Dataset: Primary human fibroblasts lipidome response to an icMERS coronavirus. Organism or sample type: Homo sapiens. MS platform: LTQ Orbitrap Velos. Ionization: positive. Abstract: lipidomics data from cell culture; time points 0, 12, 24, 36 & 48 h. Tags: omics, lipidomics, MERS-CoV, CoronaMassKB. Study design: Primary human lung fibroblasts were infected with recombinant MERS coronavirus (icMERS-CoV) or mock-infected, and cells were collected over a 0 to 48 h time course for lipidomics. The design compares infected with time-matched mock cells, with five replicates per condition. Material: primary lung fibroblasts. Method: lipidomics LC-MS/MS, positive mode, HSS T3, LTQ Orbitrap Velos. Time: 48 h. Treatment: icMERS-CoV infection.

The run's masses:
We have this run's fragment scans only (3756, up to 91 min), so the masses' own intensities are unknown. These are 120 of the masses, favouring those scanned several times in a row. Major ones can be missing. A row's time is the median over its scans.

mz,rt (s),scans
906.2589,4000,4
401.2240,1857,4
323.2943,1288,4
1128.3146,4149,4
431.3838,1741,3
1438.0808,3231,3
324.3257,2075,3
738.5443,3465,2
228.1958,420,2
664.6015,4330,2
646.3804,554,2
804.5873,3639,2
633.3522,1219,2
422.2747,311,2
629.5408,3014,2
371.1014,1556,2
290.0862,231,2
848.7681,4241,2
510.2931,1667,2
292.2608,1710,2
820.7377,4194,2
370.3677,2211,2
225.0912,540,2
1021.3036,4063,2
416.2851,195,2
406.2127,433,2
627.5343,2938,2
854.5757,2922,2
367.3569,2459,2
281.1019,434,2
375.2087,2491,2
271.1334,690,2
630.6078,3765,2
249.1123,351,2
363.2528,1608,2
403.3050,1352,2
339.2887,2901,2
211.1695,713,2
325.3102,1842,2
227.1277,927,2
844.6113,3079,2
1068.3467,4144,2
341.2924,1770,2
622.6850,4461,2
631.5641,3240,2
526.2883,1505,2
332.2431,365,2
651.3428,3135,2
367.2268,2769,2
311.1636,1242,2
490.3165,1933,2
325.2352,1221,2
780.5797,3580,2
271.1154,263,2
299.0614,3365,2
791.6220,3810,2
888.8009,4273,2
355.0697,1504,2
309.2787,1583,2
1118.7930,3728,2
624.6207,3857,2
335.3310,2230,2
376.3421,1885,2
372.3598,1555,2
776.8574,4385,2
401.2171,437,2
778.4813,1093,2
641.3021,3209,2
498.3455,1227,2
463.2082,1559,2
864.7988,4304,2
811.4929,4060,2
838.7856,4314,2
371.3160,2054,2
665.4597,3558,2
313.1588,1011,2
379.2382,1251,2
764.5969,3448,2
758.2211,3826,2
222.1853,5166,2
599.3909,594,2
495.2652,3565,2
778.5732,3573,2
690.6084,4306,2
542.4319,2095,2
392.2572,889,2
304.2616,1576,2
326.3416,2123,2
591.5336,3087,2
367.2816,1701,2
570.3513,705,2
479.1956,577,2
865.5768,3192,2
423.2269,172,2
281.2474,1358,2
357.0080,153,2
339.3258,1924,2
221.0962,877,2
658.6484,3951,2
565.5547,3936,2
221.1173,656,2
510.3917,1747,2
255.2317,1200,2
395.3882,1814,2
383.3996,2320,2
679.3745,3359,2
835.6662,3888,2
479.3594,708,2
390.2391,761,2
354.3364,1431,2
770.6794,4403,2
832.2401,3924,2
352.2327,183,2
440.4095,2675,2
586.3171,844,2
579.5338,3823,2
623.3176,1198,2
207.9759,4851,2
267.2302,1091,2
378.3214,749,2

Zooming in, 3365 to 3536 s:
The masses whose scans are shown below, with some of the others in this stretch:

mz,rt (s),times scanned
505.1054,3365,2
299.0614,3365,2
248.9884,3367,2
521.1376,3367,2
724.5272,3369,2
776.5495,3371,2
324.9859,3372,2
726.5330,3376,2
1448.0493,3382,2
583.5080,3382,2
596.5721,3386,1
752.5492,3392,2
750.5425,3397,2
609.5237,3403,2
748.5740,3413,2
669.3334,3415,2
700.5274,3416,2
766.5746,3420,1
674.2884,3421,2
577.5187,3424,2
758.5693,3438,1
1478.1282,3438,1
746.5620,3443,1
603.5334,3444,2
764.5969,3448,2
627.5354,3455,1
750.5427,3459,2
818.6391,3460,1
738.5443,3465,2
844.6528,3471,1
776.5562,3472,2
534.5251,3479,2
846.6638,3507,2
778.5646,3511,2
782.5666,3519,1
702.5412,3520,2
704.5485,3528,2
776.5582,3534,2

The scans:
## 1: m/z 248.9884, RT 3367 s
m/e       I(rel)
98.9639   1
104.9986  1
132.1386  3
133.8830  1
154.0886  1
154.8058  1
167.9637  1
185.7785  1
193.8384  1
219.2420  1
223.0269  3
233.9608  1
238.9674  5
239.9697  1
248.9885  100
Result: Reads as inorganic or metal-containing ion.

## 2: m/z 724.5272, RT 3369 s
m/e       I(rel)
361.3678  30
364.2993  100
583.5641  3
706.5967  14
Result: Composition C41H75NO7P+; not identified further. A better scan would help confirm this.
Peak assignments: m/z 364.2993 C26H38N+

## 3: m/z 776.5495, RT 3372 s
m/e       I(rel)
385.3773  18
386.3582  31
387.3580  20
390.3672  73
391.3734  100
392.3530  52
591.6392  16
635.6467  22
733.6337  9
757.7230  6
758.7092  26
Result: Best ion formula, uncertain: C45H77NO7P+. What was isolated is the M+2 isotope of that ion.

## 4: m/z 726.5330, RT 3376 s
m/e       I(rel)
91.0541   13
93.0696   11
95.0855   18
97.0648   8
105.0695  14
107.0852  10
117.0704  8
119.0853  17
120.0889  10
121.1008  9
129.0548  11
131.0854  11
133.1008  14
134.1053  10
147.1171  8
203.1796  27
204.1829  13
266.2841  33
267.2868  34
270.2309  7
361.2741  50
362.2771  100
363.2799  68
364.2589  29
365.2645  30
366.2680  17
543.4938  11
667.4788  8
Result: Best ion formula, uncertain: C41H75NO7P+. What was isolated is the M+2 isotope of that ion.

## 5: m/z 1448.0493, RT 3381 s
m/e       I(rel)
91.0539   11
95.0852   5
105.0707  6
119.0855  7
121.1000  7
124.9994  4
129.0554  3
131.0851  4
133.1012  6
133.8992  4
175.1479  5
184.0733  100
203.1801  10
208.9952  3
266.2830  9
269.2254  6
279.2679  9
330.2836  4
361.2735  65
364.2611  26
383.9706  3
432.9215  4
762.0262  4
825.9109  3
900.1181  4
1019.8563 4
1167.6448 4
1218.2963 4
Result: Tentatively the lipid PE O-36:5 (C41H74NO7P, [2M+H]+). Another ion of the same compound would help confirm this.
Peak assignments: m/z 91.0539 C7H7+; m/z 95.0852 C7H11+; m/z 105.0707 C8H9+; m/z 119.0855 C9H11+; m/z 124.9994 C2H6O4P+; m/z 133.1012 C10H13+; m/z 175.1479 C13H19+; m/z 184.0733 C5H15NO4P+; m/z 203.1801 C15H23+; m/z 266.2830 C18H36N+; m/z 269.2254 C20H29+; m/z 279.2679 C19H35O+; m/z 361.2735 C23H37O3+; m/z 364.2611 C18H39NO4P+

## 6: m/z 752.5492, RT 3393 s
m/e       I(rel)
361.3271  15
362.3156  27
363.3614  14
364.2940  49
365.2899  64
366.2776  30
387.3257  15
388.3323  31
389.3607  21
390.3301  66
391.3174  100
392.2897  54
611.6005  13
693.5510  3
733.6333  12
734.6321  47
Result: Best ion formula, uncertain: C43H77NO7P+. What was isolated is the M+2 isotope of that ion.

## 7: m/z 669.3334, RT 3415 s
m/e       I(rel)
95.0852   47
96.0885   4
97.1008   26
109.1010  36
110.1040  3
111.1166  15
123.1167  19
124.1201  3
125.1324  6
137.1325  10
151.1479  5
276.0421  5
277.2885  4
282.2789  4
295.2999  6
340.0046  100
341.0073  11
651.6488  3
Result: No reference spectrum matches. No formula scored well. Fragments with one fitting formula: 137.1325 C10H17+, 125.1324 C9H17+, 123.1167 C9H15+, 111.1166 C8H15+, 109.1010 C8H13+, 97.1008 C7H13+, 95.0852 C7H11+.

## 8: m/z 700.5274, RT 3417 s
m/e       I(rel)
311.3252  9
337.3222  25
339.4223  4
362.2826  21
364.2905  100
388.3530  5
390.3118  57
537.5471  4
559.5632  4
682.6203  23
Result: Composition C39H75NO7P+; not identified further. A better scan would help confirm this.

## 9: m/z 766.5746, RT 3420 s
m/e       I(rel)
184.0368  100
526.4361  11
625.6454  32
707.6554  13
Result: Best ion formula, uncertain: C44H81NO7P+. A better scan would help confirm this.
Peak assignments: m/z 184.0368 C4H11NO5P+; m/z 526.4361 C31H61NO3P+

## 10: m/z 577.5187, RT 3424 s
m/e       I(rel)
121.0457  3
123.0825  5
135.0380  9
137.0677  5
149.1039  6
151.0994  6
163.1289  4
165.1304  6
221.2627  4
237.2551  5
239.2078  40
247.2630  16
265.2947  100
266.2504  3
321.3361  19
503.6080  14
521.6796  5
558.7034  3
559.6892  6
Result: Composition C37H69O4+; not identified further. A better scan would help confirm this.

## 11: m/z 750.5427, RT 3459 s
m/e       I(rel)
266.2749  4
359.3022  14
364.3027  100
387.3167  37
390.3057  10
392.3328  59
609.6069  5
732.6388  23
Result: Composition C43H77NO7P+; not identified further. A better scan would help confirm this.

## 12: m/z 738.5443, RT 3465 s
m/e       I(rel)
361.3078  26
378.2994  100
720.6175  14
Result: Composition C42H77NO7P+; not identified further. A better scan would help confirm this.
Peak assignments: m/z 378.2994 C23H40NO3+

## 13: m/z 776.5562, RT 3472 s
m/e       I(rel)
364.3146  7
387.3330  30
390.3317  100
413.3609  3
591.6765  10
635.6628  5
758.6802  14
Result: Composition C45H79NO7P+; not identified further. A better scan would help confirm this.

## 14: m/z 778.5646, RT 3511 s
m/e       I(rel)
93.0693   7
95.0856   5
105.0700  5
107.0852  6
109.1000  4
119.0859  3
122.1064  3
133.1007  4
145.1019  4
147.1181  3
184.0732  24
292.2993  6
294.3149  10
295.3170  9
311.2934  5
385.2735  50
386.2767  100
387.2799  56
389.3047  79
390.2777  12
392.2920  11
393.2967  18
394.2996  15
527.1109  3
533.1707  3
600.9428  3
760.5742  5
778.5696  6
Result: Best ion formula, uncertain: C45H79NO7P+. What was isolated is the M+2 isotope of that ion.

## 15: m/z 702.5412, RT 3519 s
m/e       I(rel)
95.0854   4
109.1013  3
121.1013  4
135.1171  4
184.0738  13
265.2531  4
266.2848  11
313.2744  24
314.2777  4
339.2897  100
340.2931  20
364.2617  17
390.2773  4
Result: [M+H]+ of PE O-34:2, C39H76NO7P.
Peak assignments: m/z 95.0854 C7H11+; m/z 184.0738 C5H15NO4P+; m/z 266.2848 C18H36N+; m/z 313.2744 C19H37O3+; m/z 339.2897 C21H39O3+

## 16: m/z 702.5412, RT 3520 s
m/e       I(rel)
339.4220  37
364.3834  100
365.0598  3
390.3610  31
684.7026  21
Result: Composition C39H77NO7P+; not identified further. A better scan would help confirm this. Some main peaks are unassigned, so the spectrum may be mixed.

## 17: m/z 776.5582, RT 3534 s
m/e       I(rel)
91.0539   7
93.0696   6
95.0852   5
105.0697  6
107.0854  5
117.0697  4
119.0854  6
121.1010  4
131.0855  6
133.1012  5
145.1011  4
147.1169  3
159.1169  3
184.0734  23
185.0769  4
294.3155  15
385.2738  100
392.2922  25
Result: Composition C45H79NO7P+; not identified further.
Peak assignments: m/z 91.0539 C7H7+; m/z 93.0696 C7H9+; m/z 95.0852 C7H11+; m/z 105.0697 C8H9+; m/z 107.0854 C8H11+; m/z 117.0697 C9H9+; m/z 119.0854 C9H11+; m/z 121.1010 C9H13+; m/z 131.0855 C10H11+; m/z 133.1012 C10H13+; m/z 145.1011 C11H13+; m/z 184.0734 C5H15NO4P+; m/z 294.3155 C20H40N+; m/z 385.2738 C25H37O3+; m/z 392.2922 C20H43NO4P+

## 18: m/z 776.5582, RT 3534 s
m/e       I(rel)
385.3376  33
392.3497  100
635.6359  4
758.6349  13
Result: Composition C45H79NO7P+; not identified further. A better scan would help confirm this.

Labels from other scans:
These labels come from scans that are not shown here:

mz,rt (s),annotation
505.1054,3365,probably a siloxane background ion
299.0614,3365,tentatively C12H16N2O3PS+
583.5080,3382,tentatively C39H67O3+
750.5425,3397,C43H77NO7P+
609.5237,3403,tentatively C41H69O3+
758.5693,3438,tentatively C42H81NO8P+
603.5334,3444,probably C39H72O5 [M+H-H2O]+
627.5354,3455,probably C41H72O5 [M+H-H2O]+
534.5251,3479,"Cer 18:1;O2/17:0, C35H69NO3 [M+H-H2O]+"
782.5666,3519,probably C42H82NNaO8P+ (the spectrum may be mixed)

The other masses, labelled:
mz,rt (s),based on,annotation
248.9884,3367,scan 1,probably an inorganic or metal-containing ion
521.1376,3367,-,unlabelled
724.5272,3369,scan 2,probably C41H75NO7P+
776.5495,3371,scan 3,perhaps an isotope peak of C45H77NO7P+
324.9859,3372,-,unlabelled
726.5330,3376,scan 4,perhaps an isotope peak of C41H75NO7P+
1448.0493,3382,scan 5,"tentatively PE O-36:5, C41H74NO7P [2M+H]+"
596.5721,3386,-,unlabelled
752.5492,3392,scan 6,perhaps an isotope peak of C43H77NO7P+
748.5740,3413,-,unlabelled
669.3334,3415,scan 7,unlabelled
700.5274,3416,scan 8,probably C39H75NO7P+
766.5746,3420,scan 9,tentatively C44H81NO7P+
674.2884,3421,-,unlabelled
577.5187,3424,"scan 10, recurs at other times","probably C37H69O4+ (perhaps background, or a peak's tail)"
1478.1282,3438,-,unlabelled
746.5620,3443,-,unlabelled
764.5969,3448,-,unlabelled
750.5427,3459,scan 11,probably C43H77NO7P+
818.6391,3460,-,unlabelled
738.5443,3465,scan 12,probably C42H77NO7P+
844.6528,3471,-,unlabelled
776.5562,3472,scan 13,probably C45H79NO7P+
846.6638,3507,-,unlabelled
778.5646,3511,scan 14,perhaps an isotope peak of C45H79NO7P+
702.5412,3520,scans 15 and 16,"PE O-34:2, C39H76NO7P [M+H]+"
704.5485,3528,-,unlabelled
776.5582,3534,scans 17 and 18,C45H79NO7P+